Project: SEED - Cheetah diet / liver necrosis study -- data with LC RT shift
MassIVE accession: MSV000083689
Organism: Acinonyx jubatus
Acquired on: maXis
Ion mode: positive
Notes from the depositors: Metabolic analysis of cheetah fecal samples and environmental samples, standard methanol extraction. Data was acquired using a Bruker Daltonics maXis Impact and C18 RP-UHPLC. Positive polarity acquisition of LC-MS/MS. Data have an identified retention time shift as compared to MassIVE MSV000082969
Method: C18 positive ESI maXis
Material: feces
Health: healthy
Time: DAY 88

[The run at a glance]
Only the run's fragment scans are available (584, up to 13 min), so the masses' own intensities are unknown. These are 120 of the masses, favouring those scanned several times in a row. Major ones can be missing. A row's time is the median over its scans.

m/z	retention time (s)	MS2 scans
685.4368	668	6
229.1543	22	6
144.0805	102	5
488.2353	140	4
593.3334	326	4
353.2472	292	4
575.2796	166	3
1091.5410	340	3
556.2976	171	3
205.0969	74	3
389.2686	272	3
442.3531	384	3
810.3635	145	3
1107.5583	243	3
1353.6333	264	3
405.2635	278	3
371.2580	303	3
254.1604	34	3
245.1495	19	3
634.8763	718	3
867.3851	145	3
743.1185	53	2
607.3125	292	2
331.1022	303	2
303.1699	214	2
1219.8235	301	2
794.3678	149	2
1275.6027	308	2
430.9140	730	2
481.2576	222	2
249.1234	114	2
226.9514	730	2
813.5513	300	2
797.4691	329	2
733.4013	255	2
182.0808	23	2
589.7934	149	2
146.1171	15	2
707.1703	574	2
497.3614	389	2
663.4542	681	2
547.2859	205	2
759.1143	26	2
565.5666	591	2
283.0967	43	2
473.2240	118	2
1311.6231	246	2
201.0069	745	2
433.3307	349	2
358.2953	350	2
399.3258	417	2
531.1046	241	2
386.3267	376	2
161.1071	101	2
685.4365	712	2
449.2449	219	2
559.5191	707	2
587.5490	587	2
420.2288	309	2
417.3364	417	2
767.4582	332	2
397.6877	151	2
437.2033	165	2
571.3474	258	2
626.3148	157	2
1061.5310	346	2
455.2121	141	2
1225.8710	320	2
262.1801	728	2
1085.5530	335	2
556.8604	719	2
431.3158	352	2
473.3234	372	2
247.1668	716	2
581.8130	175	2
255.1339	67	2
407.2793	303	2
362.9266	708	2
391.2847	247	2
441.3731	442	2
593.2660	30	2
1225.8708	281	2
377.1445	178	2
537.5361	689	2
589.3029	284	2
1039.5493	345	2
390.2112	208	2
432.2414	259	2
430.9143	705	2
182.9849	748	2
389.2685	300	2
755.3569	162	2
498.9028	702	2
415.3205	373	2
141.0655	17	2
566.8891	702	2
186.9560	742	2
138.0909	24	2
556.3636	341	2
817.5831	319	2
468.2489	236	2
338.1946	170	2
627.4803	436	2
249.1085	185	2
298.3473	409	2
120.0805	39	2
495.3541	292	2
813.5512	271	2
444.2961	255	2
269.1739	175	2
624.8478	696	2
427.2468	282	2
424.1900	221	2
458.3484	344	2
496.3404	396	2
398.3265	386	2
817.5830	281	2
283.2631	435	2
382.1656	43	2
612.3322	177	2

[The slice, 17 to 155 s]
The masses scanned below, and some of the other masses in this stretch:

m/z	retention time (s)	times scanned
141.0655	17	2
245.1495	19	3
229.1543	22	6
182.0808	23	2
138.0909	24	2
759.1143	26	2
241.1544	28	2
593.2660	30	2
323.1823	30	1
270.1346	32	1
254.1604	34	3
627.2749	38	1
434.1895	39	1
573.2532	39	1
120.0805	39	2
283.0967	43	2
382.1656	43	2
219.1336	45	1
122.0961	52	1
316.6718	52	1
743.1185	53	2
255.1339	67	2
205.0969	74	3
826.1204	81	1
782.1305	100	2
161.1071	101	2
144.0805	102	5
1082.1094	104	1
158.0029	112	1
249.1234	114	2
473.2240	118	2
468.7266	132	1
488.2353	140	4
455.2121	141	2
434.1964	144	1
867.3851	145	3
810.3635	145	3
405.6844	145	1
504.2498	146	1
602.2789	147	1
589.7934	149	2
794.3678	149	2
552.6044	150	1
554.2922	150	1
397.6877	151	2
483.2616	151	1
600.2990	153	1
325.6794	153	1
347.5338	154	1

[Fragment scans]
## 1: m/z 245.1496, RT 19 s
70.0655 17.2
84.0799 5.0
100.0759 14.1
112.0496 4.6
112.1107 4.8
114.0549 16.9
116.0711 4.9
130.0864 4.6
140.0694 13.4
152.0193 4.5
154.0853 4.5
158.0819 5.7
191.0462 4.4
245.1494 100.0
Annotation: Ion formula C11H21N2O4+; adduct and structure open.
Assigned peaks: m/z 70.0655 C4H8N+; m/z 84.0799 C5H10N+; m/z 100.0759 C5H10NO+; m/z 114.0549 C5H8NO2+; m/z 116.0711 C5H10NO2+; m/z 130.0864 C6H12NO2+; m/z 140.0694 C7H10NO2+; m/z 154.0853 C8H12NO2+; m/z 245.1494 precursor

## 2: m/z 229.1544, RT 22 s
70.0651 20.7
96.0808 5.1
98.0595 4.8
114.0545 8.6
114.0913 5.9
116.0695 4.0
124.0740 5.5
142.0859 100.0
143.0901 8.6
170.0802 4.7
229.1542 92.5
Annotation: Ion formula C11H21N2O3+; adduct and structure open.
Assigned peaks: m/z 70.0651 C4H8N+; m/z 96.0808 C6H10N+; m/z 98.0595 C5H8NO+; m/z 114.0545 C5H8NO2+; m/z 114.0913 C6H12NO+; m/z 116.0695 C5H10NO2+; m/z 142.0859 C7H12NO2+; m/z 170.0802 C8H12NO3+; m/z 229.1542 precursor

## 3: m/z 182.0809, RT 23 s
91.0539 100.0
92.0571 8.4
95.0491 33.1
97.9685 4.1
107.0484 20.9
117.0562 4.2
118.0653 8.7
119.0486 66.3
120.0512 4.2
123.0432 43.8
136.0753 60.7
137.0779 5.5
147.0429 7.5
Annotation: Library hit: Tyrosine; C9H11NO3; [M+H]+; NC(Cc1ccc(O)cc1)C(=O)O. The spectrum does not separate it from 3-Hydroxyphenylalanine (NC(Cc1cccc(O)c1)C(=O)O). Compound class: Carboxylic acids and derivatives.
Assigned peaks: m/z 91.0539 C7H7+; m/z 95.0491 C6H7O+; m/z 107.0484 C7H7O+; m/z 119.0486 C8H7O+; m/z 123.0432 C7H7O2+; m/z 136.0753 C8H10NO+

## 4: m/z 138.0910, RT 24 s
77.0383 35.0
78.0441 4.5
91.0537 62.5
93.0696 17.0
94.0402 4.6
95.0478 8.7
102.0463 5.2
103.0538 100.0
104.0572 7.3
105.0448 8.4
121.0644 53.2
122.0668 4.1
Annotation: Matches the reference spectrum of Tyramine. Formula C8H11NO, ion [M+H]+, structure NCCc1ccc(O)cc1. Compound class: Benzenoids / Benzene and substituted derivatives.
Assigned peaks: m/z 77.0383 C6H5+ phenyl; m/z 91.0537 C7H7+ benzyl/tropylium; m/z 93.0696 C7H9+; m/z 103.0538 C8H7+; m/z 121.0644 C8H9O+

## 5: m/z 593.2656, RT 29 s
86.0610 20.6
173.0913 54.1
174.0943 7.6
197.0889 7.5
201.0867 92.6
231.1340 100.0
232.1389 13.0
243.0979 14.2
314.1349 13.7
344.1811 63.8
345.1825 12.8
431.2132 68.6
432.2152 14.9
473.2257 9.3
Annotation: Ion C24H41N4O13+, likely [M+H]+ of C24H40N4O13; structure open. Class: Carboxylic acids and derivatives.
Chance of each structure for C24H40N4O13 [M+H]+: CC(C)C(NC(=O)C1CC(O)CN1C(=O)C1CC(O)CN1C(=O)C(N)COC1OC(CO)C(O)C(O)C1O)C(=O)O (in silico) 0.14; something else 0.86
Assigned peaks: m/z 173.0913 C7H13N2O3+; m/z 201.0867 C8H13N2O4+; m/z 231.1340 C10H19N2O4+; m/z 243.0979 C10H15N2O5+; m/z 314.1349 C13H20N3O6+; m/z 344.1811 C15H26N3O6+; m/z 431.2132 C18H31N4O8+

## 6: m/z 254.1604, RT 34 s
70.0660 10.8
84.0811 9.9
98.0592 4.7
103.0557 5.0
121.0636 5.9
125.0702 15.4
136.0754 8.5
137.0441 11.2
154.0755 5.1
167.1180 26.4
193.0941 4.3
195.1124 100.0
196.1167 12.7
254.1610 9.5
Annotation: Ion C11H20N5O2+, likely [M+H]+ of C11H19N5O2; structure open. Class: Carboxylic acids and derivatives.
Chance of each structure for C11H19N5O2 [M+H]+: Verpacamide A, NC(N)=NCCCC1NC(=O)C2CCCN2C1=O 0.48; something else 0.52
Assigned peaks: m/z 84.0811 C5H10N+; m/z 98.0592 C5H8NO+; m/z 121.0636 C8H9O+; m/z 125.0702 C6H9N2O+; m/z 136.0754 C8H10NO+; m/z 167.1180 C9H15N2O+; m/z 195.1124 C10H15N2O2+; m/z 254.1610 precursor

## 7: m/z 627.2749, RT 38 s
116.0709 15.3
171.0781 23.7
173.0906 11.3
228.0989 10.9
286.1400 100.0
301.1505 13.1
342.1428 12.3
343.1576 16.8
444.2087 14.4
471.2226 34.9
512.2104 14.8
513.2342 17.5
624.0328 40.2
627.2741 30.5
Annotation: Low-mass fragments fit 116.0709 C5H10NO2+. No confident formula. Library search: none.

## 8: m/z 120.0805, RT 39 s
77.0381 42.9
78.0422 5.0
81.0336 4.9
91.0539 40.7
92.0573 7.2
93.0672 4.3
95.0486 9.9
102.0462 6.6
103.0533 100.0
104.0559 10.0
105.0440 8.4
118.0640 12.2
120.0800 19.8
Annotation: Ion formula C8H10N+; adduct and structure open.
Assigned peaks: m/z 77.0381 C6H5+; m/z 91.0539 C7H7+; m/z 103.0533 C8H7+; m/z 120.0800 precursor

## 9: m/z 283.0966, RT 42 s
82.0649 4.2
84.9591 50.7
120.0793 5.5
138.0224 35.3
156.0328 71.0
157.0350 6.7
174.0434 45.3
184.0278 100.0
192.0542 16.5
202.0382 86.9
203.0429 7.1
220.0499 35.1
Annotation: Probably not a sample metabolite as such: calcium adduct ion, CaC11H19N2O4+.

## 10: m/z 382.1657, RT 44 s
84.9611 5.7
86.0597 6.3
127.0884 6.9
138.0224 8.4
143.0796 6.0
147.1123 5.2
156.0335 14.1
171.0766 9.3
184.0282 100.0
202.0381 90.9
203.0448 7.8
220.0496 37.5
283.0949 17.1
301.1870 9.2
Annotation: Low-mass fragments fit 147.1123 C6H15N2O2+, 86.0597 C4H8NO+. No confident formula. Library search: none.

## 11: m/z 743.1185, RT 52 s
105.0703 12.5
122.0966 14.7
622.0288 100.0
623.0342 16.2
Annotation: Low-mass fragments fit 122.0966 C8H12N+, 105.0703 C8H9+. No confident formula. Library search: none.

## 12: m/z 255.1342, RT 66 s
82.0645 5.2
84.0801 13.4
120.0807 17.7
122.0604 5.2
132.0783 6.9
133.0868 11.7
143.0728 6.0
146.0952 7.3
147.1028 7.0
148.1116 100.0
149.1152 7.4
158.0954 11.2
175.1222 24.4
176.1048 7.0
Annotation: Ion C12H19N2O4+, likely [M+H]+ of C12H18N2O4; structure open.
Assigned peaks: m/z 82.0645 C5H8N+; m/z 84.0801 C5H10N+; m/z 120.0807 C8H10N+; m/z 122.0604 C7H8NO+; m/z 146.0952 C10H12N+; m/z 148.1116 C10H14N+; m/z 158.0954 C11H12N+; m/z 175.1222 C11H15N2+

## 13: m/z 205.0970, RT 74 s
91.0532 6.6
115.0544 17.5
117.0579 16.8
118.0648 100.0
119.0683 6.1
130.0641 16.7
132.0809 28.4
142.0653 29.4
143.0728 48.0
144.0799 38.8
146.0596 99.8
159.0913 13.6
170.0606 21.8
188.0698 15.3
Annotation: Neutral formula C11H12N2O2 ([M+H]+); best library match Tryptophan, SMILES NC(Cc1c[nH]c2ccccc12)C(=O)O. Belongs to Organoheterocyclic compounds > Indoles and derivatives.
Assigned peaks: m/z 91.0532 C7H7+; m/z 115.0544 C9H7+; m/z 117.0579 C8H7N+•; m/z 118.0648 C8H8N+ (piece *c1c[nH]c2ccccc12); m/z 130.0641 C9H8N+ indolylmethyl (quinolinium); m/z 132.0809 C9H10N+ (piece *Cc1c[nH]c2ccccc12); m/z 142.0653 C10H8N+; m/z 143.0728 C10H9N+•; m/z 144.0799 C10H10N+; m/z 146.0596 C9H8NO+; m/z 159.0913 C10H11N2+ tryptophan immonium; m/z 170.0606 C11H8NO+; m/z 188.0698 C11H10NO2+

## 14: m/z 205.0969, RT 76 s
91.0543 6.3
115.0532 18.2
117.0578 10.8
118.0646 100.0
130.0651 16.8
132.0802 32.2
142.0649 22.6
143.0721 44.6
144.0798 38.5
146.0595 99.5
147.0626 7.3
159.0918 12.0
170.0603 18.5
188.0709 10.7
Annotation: [M+H]+, C11H12N2O2, NC(Cc1c[nH]c2ccccc12)C(=O)O, Tryptophan [level 2]. (Organoheterocyclic compounds / Indoles and derivatives).
Assigned peaks: m/z 91.0543 C7H7+; m/z 115.0532 C9H7+; m/z 117.0578 C8H7N+•; m/z 118.0646 C8H8N+ (piece *c1c[nH]c2ccccc12); m/z 130.0651 C9H8N+ indolylmethyl (quinolinium); m/z 132.0802 C9H10N+ (piece *Cc1c[nH]c2ccccc12); m/z 142.0649 C10H8N+; m/z 143.0721 C10H9N+•; m/z 144.0798 C10H10N+; m/z 146.0595 C9H8NO+; m/z 159.0918 C10H11N2+ tryptophan immonium; m/z 170.0603 C11H8NO+; m/z 188.0709 C11H10NO2+

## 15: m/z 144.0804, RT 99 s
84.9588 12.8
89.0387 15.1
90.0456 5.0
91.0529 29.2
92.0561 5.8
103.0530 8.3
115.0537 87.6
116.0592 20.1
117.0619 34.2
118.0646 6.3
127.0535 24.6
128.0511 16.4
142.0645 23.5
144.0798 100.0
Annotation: Ion formula C10H10N+; adduct and structure open.

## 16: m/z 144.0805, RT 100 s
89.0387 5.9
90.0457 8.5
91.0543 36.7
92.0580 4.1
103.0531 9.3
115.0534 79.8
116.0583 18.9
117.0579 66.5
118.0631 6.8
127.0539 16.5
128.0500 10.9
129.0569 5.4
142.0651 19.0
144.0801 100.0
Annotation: Ion formula C10H10N+; adduct and structure open. Class: Indoles and derivatives.
Assigned peaks: m/z 89.0387 C7H5+; m/z 90.0457 C7H6+•; m/z 91.0543 C7H7+; m/z 103.0531 C8H7+; m/z 115.0534 C9H7+; m/z 117.0579 C8H7N+•; m/z 127.0539 C10H7+; m/z 128.0500 C9H6N+; m/z 144.0801 precursor

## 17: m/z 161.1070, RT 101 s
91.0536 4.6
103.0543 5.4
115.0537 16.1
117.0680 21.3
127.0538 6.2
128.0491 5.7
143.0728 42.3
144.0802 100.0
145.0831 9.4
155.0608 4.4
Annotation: [M+H]+ of C10H12N2, probably Tryptamine, NCCc1c[nH]c2ccccc12. Class: Indoles and derivatives.
Chance of each structure for C10H12N2 [M+H]+: Tryptamine, NCCc1c[nH]c2ccccc12 0.83; something else 0.17
Assigned peaks: m/z 91.0536 C7H7+; m/z 103.0543 C8H7+; m/z 115.0537 C9H7+; m/z 143.0728 C10H9N+•; m/z 144.0802 C10H10N+

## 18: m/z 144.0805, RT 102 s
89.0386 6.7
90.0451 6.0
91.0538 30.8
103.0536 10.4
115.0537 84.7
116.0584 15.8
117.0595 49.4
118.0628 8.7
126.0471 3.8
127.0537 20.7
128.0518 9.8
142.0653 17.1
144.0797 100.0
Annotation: Elutes with scan 17, and together they fit one molecule, C10H12N2, as [M+H]+ there and [M+H-NH3]+ here. That would make the ion C10H10N+.
Assigned peaks: m/z 89.0386 C7H5+; m/z 91.0538 C7H7+; m/z 103.0536 C8H7+; m/z 115.0537 C9H7+; m/z 127.0537 C10H7+; m/z 144.0797 precursor

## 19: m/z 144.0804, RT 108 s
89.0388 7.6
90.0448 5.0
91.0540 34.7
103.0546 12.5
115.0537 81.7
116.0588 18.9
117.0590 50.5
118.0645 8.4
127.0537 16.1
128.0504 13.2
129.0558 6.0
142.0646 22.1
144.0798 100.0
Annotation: Comes out with scan 17, and together they fit one molecule, C10H12N2, as [M+H]+ there and [M+H-NH3]+ here. The ion is then C10H10N+.
Assigned peaks: m/z 89.0388 C7H5+; m/z 91.0540 C7H7+; m/z 103.0546 C8H7+; m/z 115.0537 C9H7+; m/z 127.0537 C10H7+; m/z 144.0798 precursor

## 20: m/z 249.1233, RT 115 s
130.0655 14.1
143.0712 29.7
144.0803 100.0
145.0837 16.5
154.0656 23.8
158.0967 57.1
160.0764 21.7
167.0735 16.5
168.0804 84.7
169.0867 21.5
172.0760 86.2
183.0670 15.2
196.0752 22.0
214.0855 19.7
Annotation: Ion C13H17N2O3+, likely [M+H]+ of C13H16N2O3; structure open.
Chance of each structure for C13H16N2O3 [M+H]+: 2-amino-3-[2-(2-hydroxyethyl)-1H-indol-3-yl]propanoic acid, NC(Cc1c(CCO)[nH]c2ccccc12)C(=O)O 0.26; NC(CC12COCC1Nc1ccccc12)C(=O)O 0.06; NC(CC12CCOC1Nc1ccccc12)C(=O)O 0.04; NC(CC12OCCC1Nc1ccccc12)C(=O)O 0.04; something else 0.60
Assigned peaks: m/z 130.0655 C9H8N+; m/z 144.0803 C10H10N+; m/z 154.0656 C11H8N+; m/z 158.0967 C11H12N+; m/z 167.0735 C12H9N+•; m/z 168.0804 C12H10N+; m/z 172.0760 C11H10NO+; m/z 183.0670 C12H9NO+•; m/z 196.0752 C13H10NO+; m/z 214.0855 C13H12NO2+

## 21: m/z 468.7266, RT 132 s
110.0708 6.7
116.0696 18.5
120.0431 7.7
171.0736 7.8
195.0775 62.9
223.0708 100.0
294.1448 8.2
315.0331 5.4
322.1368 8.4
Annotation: Low-mass fragments fit 116.0696 C5H10NO2+, 110.0708 C5H8N3+. No confident formula. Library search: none.

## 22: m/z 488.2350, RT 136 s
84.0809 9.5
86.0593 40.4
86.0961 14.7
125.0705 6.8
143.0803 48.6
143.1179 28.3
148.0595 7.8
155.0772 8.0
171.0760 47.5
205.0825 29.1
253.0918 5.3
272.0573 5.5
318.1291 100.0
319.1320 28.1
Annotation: [M+H]+ of C20H33N5O9; a weak lead is CC(C)CC(NC(=O)CN)C(=O)N1CC(O)CC1C(=O)NCC(=O)NC(CCC(=O)O)C(=O)O or something close to it.
Chance of each structure for C20H33N5O9 [M+H]+: CC(C)CC(NC(=O)CN)C(=O)N1CC(O)CC1C(=O)NCC(=O)NC(CCC(=O)O)C(=O)O 0.26; CCC(C)C(NC(=O)CN)C(=O)N1CC(O)CC1C(=O)NCC(=O)NC(CCC(=O)O)C(=O)O (in silico) 0.04; something else 0.70
Assigned peaks: m/z 84.0809 C5H10N+; m/z 86.0593 C4H8NO+; m/z 86.0961 C5H12N+; m/z 125.0705 C6H9N2O+; m/z 143.0803 C6H11N2O2+; m/z 143.1179 C7H15N2O+; m/z 148.0595 C5H10NO4+; m/z 171.0760 C7H11N2O3+; m/z 318.1291 C12H20N3O7+

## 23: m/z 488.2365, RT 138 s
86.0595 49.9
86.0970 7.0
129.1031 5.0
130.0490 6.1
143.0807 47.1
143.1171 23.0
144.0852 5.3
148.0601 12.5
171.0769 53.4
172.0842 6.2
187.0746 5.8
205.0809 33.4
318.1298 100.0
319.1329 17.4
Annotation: [M+H]+ of C20H33N5O9; a weak lead is CC(C)CC(NC(=O)CN)C(=O)N1CC(O)CC1C(=O)NCC(=O)NC(CCC(=O)O)C(=O)O or something close to it.
Chance of each structure for C20H33N5O9 [M+H]+: CC(C)CC(NC(=O)CN)C(=O)N1CC(O)CC1C(=O)NCC(=O)NC(CCC(=O)O)C(=O)O 0.27; CCC(C)C(NC(=O)CN)C(=O)N1CC(O)CC1C(=O)NCC(=O)NC(CCC(=O)O)C(=O)O (in silico) 0.04; something else 0.69
Assigned peaks: m/z 86.0595 C4H8NO+; m/z 86.0970 C5H12N+; m/z 130.0490 C5H8NO3+; m/z 143.0807 C6H11N2O2+; m/z 143.1171 C7H15N2O+; m/z 148.0601 C5H10NO4+; m/z 171.0769 C7H11N2O3+; m/z 187.0746 C12H11O2+; m/z 205.0809 C7H13N2O5+; m/z 318.1298 C12H20N3O7+

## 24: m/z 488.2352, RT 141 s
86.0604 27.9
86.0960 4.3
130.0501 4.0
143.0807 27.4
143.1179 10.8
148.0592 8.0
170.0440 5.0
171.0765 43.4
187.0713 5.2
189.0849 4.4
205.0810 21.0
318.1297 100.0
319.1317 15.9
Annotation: [M+H]+ of C20H33N5O9; a weak lead is CC(C)CC(NC(=O)CN)C(=O)N1CC(O)CC1C(=O)NCC(=O)NC(CCC(=O)O)C(=O)O or something close to it.
Chance of each structure for C20H33N5O9 [M+H]+: CC(C)CC(NC(=O)CN)C(=O)N1CC(O)CC1C(=O)NCC(=O)NC(CCC(=O)O)C(=O)O 0.26; CCC(C)C(NC(=O)CN)C(=O)N1CC(O)CC1C(=O)NCC(=O)NC(CCC(=O)O)C(=O)O (in silico) 0.04; something else 0.70
Assigned peaks: m/z 86.0604 C4H8NO+; m/z 86.0960 C5H12N+; m/z 130.0501 C5H8NO3+; m/z 143.0807 C6H11N2O2+; m/z 143.1179 C7H15N2O+; m/z 148.0592 C5H10NO4+; m/z 170.0440 C7H8NO4+; m/z 171.0765 C7H11N2O3+; m/z 187.0713 C7H11N2O4+; m/z 205.0810 C7H13N2O5+; m/z 318.1297 C12H20N3O7+

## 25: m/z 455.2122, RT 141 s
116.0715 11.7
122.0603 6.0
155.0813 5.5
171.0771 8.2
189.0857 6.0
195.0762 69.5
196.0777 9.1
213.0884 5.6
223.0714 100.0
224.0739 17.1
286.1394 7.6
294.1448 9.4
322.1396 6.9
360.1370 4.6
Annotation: Low-mass fragments fit 155.0813 C7H11N2O2+, 122.0603 C7H8NO+. No confident formula. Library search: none.

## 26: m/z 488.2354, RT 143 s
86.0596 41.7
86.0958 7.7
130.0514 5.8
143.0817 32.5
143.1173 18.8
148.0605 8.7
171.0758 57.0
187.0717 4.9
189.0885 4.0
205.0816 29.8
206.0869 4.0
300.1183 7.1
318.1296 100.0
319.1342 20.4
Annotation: [M+H]+ of C20H33N5O9; a weak lead is CC(C)CC(NC(=O)CN)C(=O)N1CC(O)CC1C(=O)NCC(=O)NC(CCC(=O)O)C(=O)O or something close to it.
Chance of each structure for C20H33N5O9 [M+H]+: CC(C)CC(NC(=O)CN)C(=O)N1CC(O)CC1C(=O)NCC(=O)NC(CCC(=O)O)C(=O)O 0.26; CCC(C)C(NC(=O)CN)C(=O)N1CC(O)CC1C(=O)NCC(=O)NC(CCC(=O)O)C(=O)O (in silico) 0.04; something else 0.70
Assigned peaks: m/z 86.0596 C4H8NO+; m/z 86.0958 C5H12N+; m/z 143.0817 C6H11N2O2+; m/z 143.1173 C7H15N2O+; m/z 171.0758 C7H11N2O3+; m/z 187.0717 C7H11N2O4+; m/z 205.0816 C7H13N2O5+; m/z 300.1183 C12H18N3O6+; m/z 318.1296 C12H20N3O7+

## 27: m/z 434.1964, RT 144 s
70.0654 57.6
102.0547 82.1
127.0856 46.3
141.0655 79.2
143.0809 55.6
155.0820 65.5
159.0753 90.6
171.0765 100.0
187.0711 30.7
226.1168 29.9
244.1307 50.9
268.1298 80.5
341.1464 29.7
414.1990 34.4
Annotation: Low-mass fragments fit 159.0753 C6H11N2O3+, 143.0809 C6H11N2O2+, 141.0655 C6H9N2O2+, 102.0547 C4H8NO2+, 70.0654 C4H8N+. Possible markers: 70.0654 (proline immonium). No confident formula. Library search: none.

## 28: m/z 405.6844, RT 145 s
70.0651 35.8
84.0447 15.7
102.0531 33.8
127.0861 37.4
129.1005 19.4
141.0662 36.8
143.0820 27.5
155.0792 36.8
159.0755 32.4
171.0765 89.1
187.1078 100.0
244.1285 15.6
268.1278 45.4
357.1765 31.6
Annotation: Low-mass fragments fit 159.0755 C6H11N2O3+, 127.0861 C6H11N2O+, 84.0447 C4H6NO+, 70.0651 C4H8N+. Possible markers: 84.0447 (glutamate or glutamine fragment), 70.0651 (proline immonium). No confident formula. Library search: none.

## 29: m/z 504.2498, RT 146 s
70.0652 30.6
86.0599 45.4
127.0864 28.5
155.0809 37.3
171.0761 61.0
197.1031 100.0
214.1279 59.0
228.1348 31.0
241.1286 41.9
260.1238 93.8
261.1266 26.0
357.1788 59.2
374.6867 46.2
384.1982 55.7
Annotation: Low-mass fragments fit 171.0761 C7H11N2O3+, 127.0864 C6H11N2O+, 86.0599 C4H8NO+, 70.0652 C4H8N+. Possible markers: 70.0652 (proline immonium). No confident formula. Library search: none.

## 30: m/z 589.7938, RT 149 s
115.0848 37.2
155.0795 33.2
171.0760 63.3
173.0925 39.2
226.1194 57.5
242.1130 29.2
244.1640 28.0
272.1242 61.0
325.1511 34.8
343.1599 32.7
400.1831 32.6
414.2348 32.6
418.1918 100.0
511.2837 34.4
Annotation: Low-mass fragments fit 171.0760 C7H11N2O3+. No confident formula. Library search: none.

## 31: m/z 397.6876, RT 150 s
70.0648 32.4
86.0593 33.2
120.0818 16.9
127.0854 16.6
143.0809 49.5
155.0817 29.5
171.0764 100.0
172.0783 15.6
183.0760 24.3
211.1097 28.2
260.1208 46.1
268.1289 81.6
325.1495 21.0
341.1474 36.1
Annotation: Low-mass fragments fit 143.0809 C6H11N2O2+, 86.0593 C4H8NO+, 70.0648 C4H8N+. Possible markers: 70.0648 (proline immonium). No confident formula. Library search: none.

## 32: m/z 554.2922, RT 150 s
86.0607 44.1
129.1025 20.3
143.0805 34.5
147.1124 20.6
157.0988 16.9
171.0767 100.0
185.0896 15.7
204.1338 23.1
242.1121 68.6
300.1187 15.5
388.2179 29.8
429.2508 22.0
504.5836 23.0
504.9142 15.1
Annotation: Low-mass fragments fit 147.1124 C6H15N2O2+, 143.0805 C6H11N2O2+, 129.1025 C6H13N2O+. No confident formula. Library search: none.

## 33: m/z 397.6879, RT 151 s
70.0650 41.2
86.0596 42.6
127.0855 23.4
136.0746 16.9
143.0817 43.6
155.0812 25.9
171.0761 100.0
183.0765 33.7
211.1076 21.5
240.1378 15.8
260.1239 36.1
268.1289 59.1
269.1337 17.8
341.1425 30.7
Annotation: Low-mass fragments fit 171.0761 C7H11N2O3+, 155.0812 C7H11N2O2+, 86.0596 C4H8NO+, 70.0650 C4H8N+. Possible markers: 70.0650 (proline immonium). No confident formula. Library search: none.

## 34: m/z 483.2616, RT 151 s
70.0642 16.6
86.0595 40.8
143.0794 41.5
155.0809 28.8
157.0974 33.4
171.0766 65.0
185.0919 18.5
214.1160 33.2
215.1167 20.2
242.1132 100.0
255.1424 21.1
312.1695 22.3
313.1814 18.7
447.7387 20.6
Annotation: Low-mass fragments fit 86.0595 C4H8NO+, 70.0642 C4H8N+. Possible markers: 70.0642 (proline immonium). No confident formula. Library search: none.

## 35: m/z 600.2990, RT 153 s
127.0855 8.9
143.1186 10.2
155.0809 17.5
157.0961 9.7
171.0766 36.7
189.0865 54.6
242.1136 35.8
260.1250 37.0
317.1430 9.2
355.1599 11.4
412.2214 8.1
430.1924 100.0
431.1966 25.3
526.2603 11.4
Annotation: Ion C25H42N7O10+, likely [M+H]+ of C25H41N7O10; structure open.
Assigned peaks: m/z 127.0855 C6H11N2O+; m/z 155.0809 C7H11N2O2+; m/z 157.0961 C7H13N2O2+; m/z 171.0766 C7H11N2O3+; m/z 189.0865 C7H13N2O4+; m/z 260.1250 C11H14N7O+; m/z 317.1430 C11H25O10+; m/z 412.2214 C23H30N3O4+; m/z 430.1924 C17H28N5O8+; m/z 526.2603 C22H36N7O8+

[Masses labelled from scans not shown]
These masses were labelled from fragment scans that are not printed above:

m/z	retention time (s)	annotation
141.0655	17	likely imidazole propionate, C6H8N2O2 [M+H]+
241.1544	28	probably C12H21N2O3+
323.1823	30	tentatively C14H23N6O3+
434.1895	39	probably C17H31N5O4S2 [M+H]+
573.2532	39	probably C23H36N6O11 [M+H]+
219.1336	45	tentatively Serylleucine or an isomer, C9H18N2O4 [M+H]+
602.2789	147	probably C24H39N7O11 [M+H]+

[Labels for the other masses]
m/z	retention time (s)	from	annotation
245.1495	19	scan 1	C11H21N2O4+
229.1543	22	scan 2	C11H21N2O3+
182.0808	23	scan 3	putatively Tyrosine or an isomer, C9H11NO3 [M+H]+
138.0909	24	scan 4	putatively Tyramine, C8H11NO [M+H]+
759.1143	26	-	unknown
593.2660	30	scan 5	probably C24H40N4O13 [M+H]+
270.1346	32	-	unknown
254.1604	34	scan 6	probably C11H19N5O2 [M+H]+
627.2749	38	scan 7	unknown
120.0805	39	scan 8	C8H10N+
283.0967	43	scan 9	probably a calcium adduct ion
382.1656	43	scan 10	unknown
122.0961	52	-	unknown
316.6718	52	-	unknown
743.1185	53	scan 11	unknown
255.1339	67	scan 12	probably C12H18N2O4 [M+H]+
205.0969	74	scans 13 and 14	putatively Tryptophan, C11H12N2O2 [M+H]+
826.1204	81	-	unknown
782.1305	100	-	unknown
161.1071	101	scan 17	likely Tryptamine, C10H12N2 [M+H]+
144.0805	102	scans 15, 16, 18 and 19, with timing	probably [M+H-NH3]+ of the molecule that gives 161.1071 (likely Tryptamine)
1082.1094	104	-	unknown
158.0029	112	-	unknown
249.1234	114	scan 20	probably C13H16N2O3 [M+H]+
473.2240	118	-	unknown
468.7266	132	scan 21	unknown
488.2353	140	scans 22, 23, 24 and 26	tentatively CC(C)CC(NC(=O)CN)C(=O)N1CC(O)CC1C(=O)NCC(=O)NC(CCC(=O)O)C(=O)O or an isomer, C20H33N5O9 [M+H]+
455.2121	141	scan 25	unknown
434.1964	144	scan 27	unknown
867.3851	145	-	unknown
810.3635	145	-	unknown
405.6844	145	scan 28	unknown
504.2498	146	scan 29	unknown
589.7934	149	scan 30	unknown
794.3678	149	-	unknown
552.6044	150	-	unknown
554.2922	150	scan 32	unknown
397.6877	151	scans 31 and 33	unknown
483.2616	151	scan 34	unknown
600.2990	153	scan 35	probably C25H41N7O10 [M+H]+
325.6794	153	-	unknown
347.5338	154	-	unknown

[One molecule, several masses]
- At 101 s, 2 masses probably come from one molecule, likely Tryptamine (C10H12N2): 161.1071 [M+H]+ and 144.0805 [M+H-NH3]+.